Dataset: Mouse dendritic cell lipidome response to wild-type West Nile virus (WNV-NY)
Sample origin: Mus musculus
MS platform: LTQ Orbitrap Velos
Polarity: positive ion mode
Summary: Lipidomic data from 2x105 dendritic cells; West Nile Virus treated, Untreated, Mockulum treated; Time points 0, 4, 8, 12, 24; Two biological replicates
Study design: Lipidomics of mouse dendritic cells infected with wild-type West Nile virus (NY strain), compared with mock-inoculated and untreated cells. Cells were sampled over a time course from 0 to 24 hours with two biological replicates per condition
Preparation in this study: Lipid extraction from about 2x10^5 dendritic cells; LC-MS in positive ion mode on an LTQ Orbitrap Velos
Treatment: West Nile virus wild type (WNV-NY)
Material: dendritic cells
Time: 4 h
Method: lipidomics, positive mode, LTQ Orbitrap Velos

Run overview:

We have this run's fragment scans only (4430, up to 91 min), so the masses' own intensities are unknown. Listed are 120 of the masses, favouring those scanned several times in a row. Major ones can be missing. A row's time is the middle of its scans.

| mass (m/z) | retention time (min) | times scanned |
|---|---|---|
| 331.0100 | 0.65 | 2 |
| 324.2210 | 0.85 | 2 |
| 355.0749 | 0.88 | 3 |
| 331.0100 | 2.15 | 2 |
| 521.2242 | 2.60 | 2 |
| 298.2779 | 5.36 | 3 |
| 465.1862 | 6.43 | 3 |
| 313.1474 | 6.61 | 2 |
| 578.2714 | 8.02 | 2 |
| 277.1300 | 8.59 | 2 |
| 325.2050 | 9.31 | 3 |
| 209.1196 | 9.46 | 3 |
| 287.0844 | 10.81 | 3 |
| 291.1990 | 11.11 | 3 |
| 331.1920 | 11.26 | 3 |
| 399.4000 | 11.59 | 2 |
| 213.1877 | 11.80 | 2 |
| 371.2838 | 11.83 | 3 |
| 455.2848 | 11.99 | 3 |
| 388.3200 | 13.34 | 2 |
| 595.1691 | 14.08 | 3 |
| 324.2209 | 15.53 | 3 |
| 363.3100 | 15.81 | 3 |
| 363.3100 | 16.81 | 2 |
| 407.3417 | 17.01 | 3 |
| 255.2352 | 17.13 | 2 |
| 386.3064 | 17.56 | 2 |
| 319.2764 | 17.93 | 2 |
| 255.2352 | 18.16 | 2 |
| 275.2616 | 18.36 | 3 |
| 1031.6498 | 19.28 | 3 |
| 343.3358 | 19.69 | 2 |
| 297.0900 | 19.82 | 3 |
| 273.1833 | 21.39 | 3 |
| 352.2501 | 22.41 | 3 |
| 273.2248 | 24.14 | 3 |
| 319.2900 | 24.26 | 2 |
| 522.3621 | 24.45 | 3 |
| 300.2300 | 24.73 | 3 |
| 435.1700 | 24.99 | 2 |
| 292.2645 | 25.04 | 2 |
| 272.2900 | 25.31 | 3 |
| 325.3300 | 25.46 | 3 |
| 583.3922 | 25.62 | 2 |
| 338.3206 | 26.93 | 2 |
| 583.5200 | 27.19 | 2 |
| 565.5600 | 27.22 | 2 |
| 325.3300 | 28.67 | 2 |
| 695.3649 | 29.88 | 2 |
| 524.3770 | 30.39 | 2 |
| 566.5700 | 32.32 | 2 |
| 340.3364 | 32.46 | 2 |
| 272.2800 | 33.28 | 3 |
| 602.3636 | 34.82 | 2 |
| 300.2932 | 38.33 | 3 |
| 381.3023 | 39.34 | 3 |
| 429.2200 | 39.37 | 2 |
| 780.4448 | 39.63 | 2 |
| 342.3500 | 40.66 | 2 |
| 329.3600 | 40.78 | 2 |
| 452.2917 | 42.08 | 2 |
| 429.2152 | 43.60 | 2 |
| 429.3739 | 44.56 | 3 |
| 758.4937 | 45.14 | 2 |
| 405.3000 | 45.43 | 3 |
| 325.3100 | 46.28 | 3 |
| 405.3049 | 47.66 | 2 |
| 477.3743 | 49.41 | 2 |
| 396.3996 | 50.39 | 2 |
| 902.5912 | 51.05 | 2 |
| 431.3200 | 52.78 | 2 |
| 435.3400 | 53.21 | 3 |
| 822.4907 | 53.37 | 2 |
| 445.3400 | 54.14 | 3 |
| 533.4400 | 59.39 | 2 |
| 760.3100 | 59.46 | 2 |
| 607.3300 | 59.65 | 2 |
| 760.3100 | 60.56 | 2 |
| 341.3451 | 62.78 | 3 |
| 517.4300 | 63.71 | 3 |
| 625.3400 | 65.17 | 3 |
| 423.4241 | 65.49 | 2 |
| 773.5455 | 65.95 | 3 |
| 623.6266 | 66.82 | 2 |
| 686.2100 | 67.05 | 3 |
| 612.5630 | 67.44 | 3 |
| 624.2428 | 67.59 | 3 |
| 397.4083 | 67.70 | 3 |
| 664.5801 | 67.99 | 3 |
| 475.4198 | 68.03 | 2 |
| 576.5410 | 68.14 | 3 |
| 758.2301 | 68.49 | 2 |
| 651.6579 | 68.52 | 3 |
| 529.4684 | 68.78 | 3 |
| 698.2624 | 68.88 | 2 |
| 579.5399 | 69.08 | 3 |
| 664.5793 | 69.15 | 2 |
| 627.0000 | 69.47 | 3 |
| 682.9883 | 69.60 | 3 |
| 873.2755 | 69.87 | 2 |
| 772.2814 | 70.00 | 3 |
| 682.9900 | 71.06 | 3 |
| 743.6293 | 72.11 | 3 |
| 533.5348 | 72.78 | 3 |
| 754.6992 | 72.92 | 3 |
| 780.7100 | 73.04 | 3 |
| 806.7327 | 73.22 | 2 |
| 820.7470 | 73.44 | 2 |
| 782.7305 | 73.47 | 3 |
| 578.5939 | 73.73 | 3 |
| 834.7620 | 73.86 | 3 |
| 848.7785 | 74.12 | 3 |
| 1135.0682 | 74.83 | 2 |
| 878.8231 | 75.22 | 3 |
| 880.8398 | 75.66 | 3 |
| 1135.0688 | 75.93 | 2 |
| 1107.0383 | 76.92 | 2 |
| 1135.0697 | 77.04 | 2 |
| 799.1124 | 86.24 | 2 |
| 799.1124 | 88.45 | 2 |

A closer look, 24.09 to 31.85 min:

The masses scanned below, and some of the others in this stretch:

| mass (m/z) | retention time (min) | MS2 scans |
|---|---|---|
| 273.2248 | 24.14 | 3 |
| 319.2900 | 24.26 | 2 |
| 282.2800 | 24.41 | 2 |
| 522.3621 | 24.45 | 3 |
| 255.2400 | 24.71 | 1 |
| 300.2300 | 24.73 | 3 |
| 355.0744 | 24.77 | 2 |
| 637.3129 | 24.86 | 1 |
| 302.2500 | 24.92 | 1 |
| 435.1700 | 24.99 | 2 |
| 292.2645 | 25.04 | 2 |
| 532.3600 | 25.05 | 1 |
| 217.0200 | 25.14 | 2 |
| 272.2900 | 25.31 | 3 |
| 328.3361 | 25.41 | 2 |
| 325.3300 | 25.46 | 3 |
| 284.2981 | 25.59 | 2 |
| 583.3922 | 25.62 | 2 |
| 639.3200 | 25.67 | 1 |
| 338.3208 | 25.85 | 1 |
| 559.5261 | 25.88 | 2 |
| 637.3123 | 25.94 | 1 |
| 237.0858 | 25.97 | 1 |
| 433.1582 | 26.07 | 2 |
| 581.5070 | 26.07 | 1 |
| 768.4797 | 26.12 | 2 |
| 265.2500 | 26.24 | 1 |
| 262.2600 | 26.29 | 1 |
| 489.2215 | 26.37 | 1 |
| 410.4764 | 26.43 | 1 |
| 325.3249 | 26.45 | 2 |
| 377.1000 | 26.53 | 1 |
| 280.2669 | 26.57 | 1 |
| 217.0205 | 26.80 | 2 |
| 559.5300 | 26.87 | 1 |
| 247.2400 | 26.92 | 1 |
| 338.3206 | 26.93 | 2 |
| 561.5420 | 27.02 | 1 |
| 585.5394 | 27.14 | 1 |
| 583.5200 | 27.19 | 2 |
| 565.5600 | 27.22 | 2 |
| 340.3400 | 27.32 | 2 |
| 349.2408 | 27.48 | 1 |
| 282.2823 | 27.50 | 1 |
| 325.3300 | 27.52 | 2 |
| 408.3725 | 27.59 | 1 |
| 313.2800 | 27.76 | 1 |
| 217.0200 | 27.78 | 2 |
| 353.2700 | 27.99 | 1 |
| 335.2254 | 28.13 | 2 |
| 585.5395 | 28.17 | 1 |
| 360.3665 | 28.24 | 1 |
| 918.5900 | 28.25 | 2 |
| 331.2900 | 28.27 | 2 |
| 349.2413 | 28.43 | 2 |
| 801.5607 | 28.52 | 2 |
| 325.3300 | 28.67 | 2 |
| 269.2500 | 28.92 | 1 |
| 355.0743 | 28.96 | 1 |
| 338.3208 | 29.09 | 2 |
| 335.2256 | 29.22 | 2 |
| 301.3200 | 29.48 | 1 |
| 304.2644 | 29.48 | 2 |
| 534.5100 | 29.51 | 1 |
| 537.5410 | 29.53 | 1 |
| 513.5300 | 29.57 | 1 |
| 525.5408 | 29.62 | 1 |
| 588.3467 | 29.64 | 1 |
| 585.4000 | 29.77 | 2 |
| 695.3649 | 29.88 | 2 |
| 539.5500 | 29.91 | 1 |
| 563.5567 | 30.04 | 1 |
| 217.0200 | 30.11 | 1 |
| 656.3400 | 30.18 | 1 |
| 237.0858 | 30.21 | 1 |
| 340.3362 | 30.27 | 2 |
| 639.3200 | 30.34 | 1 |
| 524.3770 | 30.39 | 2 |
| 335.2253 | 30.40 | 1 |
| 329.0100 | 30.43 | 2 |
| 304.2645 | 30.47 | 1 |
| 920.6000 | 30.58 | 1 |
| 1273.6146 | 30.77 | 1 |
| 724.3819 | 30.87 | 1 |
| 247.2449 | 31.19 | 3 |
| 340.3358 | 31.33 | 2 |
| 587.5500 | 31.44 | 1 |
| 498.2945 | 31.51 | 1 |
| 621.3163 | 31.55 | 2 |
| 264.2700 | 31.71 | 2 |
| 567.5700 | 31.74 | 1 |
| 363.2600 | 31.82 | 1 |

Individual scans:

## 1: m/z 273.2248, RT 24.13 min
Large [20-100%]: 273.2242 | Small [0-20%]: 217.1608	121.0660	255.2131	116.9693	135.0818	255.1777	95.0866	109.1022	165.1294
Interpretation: Ion formula C19H29O+; adduct and structure open. Estimated probability 1.00.
Annotated peaks:
- 95.0866 C7H11+ (loss of C12H18O)
- 109.1022 C8H13+ (loss of C11H16O)
- 121.0660 C8H9O+ (loss of C11H20)
- 135.0818 C9H11O+ (loss of C10H18)
- 165.1294 C11H17O+ (loss of C8H12)
- 217.1608 C15H21O+ (loss of C4H8)
- 255.2131 C19H27+ (loss of H2O)
- 273.2242 precursor

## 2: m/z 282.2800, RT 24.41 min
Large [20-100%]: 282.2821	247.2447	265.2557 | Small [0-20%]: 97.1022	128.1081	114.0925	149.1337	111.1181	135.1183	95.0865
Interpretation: Tentatively the lipid FA 18:1 amide (C18H35NO, [M+H]+). Estimated probability 0.53.
Annotated peaks:
- 95.0865 C7H11+ (loss of C11H25NO)
- 97.1022 C7H13+ (loss of C11H23NO)
- 111.1181 C8H15+ (loss of C10H21NO)
- 114.0925 C6H12NO+ (loss of C12H24)
- 128.1081 C7H14NO+ (loss of C11H22)
- 135.1183 C10H15+
- 149.1337 C11H17+
- 247.2447 C18H31+ (loss of H2O + NH3)
- 265.2557 C18H33O+ (loss of NH3)
- 282.2821 precursor

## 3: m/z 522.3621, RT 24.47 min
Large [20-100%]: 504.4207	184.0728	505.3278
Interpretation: Ion formula C26H53NO7P+; adduct and structure open. This scan alone may not settle the call. Some main peaks are unassigned, so the spectrum may be mixed.

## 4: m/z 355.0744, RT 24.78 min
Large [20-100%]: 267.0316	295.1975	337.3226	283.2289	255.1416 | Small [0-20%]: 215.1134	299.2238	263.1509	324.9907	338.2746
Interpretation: Reads as siloxane background ion. This scan alone may not settle the call. Estimated probability 0.93.

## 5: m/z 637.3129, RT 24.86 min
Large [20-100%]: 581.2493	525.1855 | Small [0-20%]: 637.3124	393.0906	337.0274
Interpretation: C29H49O15+ fits the precursor's mass; [M+H]+ of C29H48O15. Structure not assigned.
Annotated peaks:
- 393.0906 C11H21O15+
- 525.1855 C21H33O15+ (loss of C8H16)
- 581.2493 C25H41O15+ (loss of C4H8)
- 637.3124 precursor

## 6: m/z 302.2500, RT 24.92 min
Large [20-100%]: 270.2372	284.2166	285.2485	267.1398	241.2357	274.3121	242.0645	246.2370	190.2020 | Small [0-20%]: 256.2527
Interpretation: Likely formula C20H31NO ([M+H]+, ion C20H32NO+).

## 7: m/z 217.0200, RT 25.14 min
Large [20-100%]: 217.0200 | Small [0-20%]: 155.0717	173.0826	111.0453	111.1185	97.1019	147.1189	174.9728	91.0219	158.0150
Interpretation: Losses from the precursor: C3H6 to 174.9728.

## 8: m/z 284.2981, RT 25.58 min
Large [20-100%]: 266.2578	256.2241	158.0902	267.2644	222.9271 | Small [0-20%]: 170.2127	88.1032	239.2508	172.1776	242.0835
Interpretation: Tentative composition C18H38NO+. Some main peaks are unassigned, so the spectrum may be mixed.

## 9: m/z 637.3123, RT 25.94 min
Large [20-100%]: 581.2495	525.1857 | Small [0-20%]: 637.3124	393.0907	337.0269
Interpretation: Best formula C29H48O15 as [M+H]+; not identified further.
Annotated peaks:
- 393.0907 C11H21O15+
- 525.1857 C21H33O15+ (loss of C8H16)
- 581.2495 C25H41O15+ (loss of C4H8)
- 637.3124 precursor

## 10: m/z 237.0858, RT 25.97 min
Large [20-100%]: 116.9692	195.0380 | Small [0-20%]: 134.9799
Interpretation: Reads as calcium adduct ion (CaC8H21O3S+). Estimated probability 0.93.

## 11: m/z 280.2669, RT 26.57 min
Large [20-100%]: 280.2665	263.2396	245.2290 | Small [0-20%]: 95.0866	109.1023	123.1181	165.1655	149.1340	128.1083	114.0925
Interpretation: Ion formula C18H34NO+; adduct and structure open. Estimated probability 1.00.
Annotated peaks:
- 95.0866 C7H11+ (loss of C11H23NO)
- 109.1023 C8H13+ (loss of C10H21NO)
- 114.0925 C6H12NO+ (loss of C12H22)
- 123.1181 C9H15+ (loss of C9H19NO)
- 128.1083 C7H14NO+ (loss of C11H20)
- 149.1340 C11H17+ (loss of C7H17NO)
- 165.1655 C12H21+ (loss of C6H13NO)
- 245.2290 C18H29+ (loss of H2O + NH3)
- 263.2396 C18H31O+ (loss of NH3)
- 280.2665 precursor

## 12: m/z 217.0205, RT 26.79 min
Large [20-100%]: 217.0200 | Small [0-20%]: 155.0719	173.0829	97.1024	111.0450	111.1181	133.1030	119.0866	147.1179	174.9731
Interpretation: Losses from the precursor: C3H6 to 174.9731.

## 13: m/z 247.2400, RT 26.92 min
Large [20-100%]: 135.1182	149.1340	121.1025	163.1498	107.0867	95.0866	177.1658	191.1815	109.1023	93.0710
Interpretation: Unknown.

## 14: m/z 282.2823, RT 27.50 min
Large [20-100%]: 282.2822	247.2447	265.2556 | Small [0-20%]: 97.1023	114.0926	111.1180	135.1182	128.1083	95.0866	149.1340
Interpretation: Tentatively the lipid FA 18:1 amide (C18H35NO, [M+H]+). Estimated probability 0.53.
Annotated peaks:
- 95.0866 C7H11+ (loss of C11H25NO)
- 97.1023 C7H13+ (loss of C11H23NO)
- 111.1180 C8H15+ (loss of C10H21NO)
- 114.0926 C6H12NO+ (loss of C12H24)
- 128.1083 C7H14NO+ (loss of C11H22)
- 135.1182 C10H15+
- 149.1340 C11H17+
- 247.2447 C18H31+ (loss of H2O + NH3)
- 265.2556 C18H33O+ (loss of NH3)
- 282.2822 precursor

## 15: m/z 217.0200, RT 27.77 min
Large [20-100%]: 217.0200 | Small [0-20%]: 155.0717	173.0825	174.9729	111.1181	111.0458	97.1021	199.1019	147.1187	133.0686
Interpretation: Losses from the precursor: C3H6 to 174.9729. By mass alone: 111.0458 C6H7O2+.

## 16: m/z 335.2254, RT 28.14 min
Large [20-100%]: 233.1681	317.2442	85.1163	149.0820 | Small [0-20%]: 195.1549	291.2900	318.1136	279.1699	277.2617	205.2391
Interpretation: Tentative composition C20H31O4+. This scan alone may not settle the call. Some main peaks are unassigned, so the spectrum may be mixed.

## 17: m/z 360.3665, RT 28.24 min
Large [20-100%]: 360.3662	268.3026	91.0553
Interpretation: [M]+ of C25H46N: Cetalkonium, CCCCCCCCCCCCCCCC[N+](C)(C)Cc1ccccc1, or an isomer much like it. Estimated probability 0.96. Likely class: Benzene and substituted derivatives.
Annotated peaks:
- 91.0553 C7H7+
- 268.3026 C18H38N+ (loss of C7H8)
- 360.3662 precursor
Possible structures for C25H46N [M]+ (probability):
- Cetalkonium, CCCCCCCCCCCCCCCC[N+](C)(C)Cc1ccccc1, p=0.48
- not listed, p=0.52

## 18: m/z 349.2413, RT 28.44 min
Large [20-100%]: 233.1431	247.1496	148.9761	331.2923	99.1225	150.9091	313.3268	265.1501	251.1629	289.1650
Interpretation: Tentative composition C21H33O4+. This scan alone may not settle the call. Some main peaks are unassigned, so the spectrum may be mixed.

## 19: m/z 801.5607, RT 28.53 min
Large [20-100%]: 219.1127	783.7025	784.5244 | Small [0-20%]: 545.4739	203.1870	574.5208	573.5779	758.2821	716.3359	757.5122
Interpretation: Tentative composition C48H73N4O6+. This ion alone may not settle the call. Estimated probability 0.73.
Annotated peaks:
- 545.4739 C34H61N2O3+

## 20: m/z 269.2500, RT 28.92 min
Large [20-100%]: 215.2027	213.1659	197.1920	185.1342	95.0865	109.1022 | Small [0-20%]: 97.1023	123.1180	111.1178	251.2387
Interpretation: Ion formula C17H33O2+; adduct and structure open. Estimated probability 0.99.
Annotated peaks:
- 95.0865 C7H11+ (loss of C10H22O2)
- 97.1023 C7H13+ (loss of C10H20O2)
- 109.1022 C8H13+ (loss of C9H20O2)
- 111.1178 C8H15+ (loss of C9H18O2)
- 123.1180 C9H15+ (loss of C8H18O2)
- 197.1920 C13H25O+ (loss of C4H8O)
- 215.2027 C13H27O2+ (loss of C4H6)
- 251.2387 C17H31O+ (loss of H2O)

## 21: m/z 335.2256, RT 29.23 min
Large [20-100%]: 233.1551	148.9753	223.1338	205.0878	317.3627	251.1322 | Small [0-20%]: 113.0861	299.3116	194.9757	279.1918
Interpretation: Tentative composition C20H31O4+.

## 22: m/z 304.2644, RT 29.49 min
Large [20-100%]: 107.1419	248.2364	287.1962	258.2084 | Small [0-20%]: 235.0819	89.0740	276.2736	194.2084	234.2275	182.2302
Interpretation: Tentative composition C18H35NNaO+. This ion alone may not settle the call.

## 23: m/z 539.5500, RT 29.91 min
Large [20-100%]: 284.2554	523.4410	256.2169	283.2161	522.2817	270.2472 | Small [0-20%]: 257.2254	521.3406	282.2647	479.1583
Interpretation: Tentative composition C34H69N2O2+. The selected precursor is its M+2 isotope peak.

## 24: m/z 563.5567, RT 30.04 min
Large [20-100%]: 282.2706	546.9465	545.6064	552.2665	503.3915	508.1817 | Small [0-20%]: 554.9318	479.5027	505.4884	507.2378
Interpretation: Tentative composition C36H71N2O2+. This ion alone may not settle the call.

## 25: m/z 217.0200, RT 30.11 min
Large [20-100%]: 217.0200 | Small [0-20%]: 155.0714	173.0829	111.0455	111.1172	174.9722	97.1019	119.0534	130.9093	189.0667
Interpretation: Losses from the precursor: C3H6 to 174.9722.

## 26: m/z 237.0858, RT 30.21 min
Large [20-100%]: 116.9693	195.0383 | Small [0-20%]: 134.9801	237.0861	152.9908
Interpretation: Reads as calcium adduct ion (CaC8H21O3S+). Estimated probability 0.93.

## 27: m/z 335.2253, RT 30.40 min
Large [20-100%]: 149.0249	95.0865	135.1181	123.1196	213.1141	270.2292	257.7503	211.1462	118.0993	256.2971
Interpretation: Tentative composition C20H31O4+. Estimated probability 0.85. Likely class: Benzene and substituted derivatives.
Annotated peaks:
- 95.0865 C7H11+
- 135.1181 C10H15+
- 149.0249 C8H5O3+ (loss of C12H26O)
- 213.1141 C11H17O4+ (loss of C9H14)

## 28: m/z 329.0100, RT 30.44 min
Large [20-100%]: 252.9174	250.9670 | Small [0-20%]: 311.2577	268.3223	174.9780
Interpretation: Reads as inorganic or metal-containing ion. Estimated probability 0.80.

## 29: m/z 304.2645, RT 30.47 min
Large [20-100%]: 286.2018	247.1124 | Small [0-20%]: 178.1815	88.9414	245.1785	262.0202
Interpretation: Tentative composition C18H35NNaO+. This ion alone may not settle the call.

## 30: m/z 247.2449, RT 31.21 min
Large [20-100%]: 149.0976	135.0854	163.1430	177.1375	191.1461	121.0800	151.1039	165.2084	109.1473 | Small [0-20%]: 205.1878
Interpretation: Ion formula C18H31+; adduct and structure open. This scan alone may not settle the call. Some main peaks are unassigned, so the spectrum may be mixed.

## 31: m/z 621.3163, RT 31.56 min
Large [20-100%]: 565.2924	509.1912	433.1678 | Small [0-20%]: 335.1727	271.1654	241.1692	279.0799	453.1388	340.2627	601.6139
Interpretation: Likely formula C33H50O7P2 ([M+H]+, ion C33H51O7P2+). Estimated probability 0.89. Likely class: Benzene and substituted derivatives. This scan alone may not settle the call.
Annotated peaks:
- 509.1912 C25H35O7P2+ (loss of C8H16)
- 565.2924 C30H47O6P2+ (loss of C3H4O)
Possible structures for C33H50O7P2 [M+H]+ (probability):
- CC(C)(C)c1ccc(OP2OCC3(CO2)COP(=O)(Oc2ccc(C(C)(C)C)cc2C(C)(C)C)OC3)c(C(C)(C)C)c1, p=0.29
- CC(C)(C)c1ccc(OP2(=O)OCC3(CO2)COP(=O)(c2ccc(C(C)(C)C)cc2C(C)(C)C)OC3)c(C(C)(C)C)c1 (in silico), p=0.03
- not listed, p=0.68

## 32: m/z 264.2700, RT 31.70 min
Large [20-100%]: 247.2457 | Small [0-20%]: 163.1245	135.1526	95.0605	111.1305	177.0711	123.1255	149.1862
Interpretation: Tentative composition C18H34N+. This ion alone may not settle the call. Estimated probability 0.72.
Annotated peaks:
- 247.2457 C18H31+ (loss of NH3)

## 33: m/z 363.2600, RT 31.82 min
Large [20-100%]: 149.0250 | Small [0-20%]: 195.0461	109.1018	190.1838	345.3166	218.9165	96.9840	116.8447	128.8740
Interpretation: By mass alone: 109.1018 C8H13+. Candidate ion formulas, none certain: C19H39O4S+ 0.17.

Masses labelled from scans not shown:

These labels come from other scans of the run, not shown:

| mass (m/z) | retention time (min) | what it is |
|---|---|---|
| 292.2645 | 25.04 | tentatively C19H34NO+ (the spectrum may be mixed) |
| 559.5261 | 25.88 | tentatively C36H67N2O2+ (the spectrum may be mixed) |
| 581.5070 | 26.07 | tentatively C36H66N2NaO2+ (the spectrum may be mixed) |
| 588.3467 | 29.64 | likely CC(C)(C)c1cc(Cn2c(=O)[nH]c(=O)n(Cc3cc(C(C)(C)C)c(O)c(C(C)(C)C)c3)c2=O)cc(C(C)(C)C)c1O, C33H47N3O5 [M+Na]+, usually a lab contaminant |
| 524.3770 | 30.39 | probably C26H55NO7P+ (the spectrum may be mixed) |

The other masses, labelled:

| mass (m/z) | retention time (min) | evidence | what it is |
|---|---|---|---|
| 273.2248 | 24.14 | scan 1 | C19H29O+ |
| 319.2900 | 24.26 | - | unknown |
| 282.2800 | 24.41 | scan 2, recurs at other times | tentatively FA 18:1 amide, C18H35NO [M+H]+, usually a lab contaminant (perhaps background, or a peak's tail) |
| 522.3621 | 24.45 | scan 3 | probably C26H53NO7P+ (the spectrum may be mixed) |
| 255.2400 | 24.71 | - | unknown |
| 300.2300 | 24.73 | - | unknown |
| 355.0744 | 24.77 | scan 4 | probably a siloxane background ion |
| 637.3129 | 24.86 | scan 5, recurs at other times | probably C29H48O15 [M+H]+ (perhaps background, or a peak's tail) |
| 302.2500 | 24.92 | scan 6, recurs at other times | probably C20H31NO [M+H]+ (perhaps background, or a peak's tail) |
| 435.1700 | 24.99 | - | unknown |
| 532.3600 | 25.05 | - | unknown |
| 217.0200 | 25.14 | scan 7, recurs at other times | unknown (perhaps background, or a peak's tail) |
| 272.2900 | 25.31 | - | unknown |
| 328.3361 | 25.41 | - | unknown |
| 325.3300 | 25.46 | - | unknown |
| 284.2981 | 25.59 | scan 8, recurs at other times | tentatively C18H38NO+ (the spectrum may be mixed) (perhaps background, or a peak's tail) |
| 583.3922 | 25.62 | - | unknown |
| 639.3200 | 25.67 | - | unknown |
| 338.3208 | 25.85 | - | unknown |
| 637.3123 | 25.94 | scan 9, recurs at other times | probably C29H48O15 [M+H]+ (perhaps background, or a peak's tail) |
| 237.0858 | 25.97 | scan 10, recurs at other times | probably a calcium adduct ion (perhaps background, or a peak's tail) |
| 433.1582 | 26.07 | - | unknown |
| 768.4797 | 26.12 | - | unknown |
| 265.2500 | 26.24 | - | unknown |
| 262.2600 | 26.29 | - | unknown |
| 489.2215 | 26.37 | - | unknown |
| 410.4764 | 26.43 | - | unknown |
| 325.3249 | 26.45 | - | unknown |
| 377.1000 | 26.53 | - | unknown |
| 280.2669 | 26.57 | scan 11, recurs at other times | C18H34NO+ (perhaps background, or a peak's tail) |
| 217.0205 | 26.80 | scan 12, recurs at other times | unknown (perhaps background, or a peak's tail) |
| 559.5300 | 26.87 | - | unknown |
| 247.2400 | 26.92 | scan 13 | unknown |
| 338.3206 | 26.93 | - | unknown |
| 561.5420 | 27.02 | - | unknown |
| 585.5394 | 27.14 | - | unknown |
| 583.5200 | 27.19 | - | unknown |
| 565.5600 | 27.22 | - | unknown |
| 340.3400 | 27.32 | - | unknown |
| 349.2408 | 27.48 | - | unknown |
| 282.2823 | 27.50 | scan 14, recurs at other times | tentatively FA 18:1 amide, C18H35NO [M+H]+, usually a lab contaminant (perhaps background, or a peak's tail) |
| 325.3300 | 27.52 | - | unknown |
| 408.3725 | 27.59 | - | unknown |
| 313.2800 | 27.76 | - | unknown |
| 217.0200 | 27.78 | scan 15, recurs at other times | unknown (perhaps background, or a peak's tail) |
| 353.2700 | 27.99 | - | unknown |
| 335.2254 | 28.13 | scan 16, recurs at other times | tentatively C20H31O4+ (the spectrum may be mixed) (perhaps background, or a peak's tail) |
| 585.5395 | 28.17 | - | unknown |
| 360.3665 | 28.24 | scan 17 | Cetalkonium or an isomer, C25H46N [M]+, usually a lab contaminant |
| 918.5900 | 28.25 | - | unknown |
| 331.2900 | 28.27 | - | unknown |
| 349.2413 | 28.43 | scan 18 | tentatively C21H33O4+ (the spectrum may be mixed) |
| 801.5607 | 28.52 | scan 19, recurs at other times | tentatively C48H73N4O6+ (perhaps background, or a peak's tail) |
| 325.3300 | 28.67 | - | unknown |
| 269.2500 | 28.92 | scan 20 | C17H33O2+ |
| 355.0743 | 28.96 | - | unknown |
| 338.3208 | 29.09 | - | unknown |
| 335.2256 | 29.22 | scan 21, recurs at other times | tentatively C20H31O4+ (perhaps background, or a peak's tail) |
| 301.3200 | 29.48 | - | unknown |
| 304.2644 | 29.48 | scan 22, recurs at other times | tentatively C18H35NNaO+ (perhaps background, or a peak's tail) |
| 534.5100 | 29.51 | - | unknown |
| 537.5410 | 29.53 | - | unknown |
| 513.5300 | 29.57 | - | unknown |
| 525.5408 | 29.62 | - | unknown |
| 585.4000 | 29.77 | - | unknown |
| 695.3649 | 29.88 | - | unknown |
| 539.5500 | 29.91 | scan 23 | perhaps an isotope peak of C34H69N2O2+ |
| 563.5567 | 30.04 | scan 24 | tentatively C36H71N2O2+ |
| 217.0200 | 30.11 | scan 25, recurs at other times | unknown (perhaps background, or a peak's tail) |
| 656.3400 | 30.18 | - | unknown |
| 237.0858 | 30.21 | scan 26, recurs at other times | probably a calcium adduct ion (perhaps background, or a peak's tail) |
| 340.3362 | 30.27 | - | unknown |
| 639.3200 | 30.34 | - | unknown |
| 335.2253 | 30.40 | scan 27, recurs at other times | tentatively C20H31O4+ (perhaps background, or a peak's tail) |
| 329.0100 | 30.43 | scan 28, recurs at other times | probably an inorganic or metal-containing ion (perhaps background, or a peak's tail) |
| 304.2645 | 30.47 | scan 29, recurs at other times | tentatively C18H35NNaO+ (perhaps background, or a peak's tail) |
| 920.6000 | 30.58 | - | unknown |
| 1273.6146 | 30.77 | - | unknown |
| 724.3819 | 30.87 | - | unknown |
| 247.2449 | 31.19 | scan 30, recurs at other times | probably C18H31+ (the spectrum may be mixed) (perhaps background, or a peak's tail) |
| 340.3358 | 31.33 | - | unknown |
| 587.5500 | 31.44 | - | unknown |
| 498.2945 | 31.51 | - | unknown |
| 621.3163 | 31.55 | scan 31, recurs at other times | probably C33H50O7P2 [M+H]+ (perhaps background, or a peak's tail) |
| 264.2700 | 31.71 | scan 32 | tentatively C18H34N+ |
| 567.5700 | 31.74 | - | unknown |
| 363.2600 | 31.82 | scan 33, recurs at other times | unknown (perhaps background, or a peak's tail) |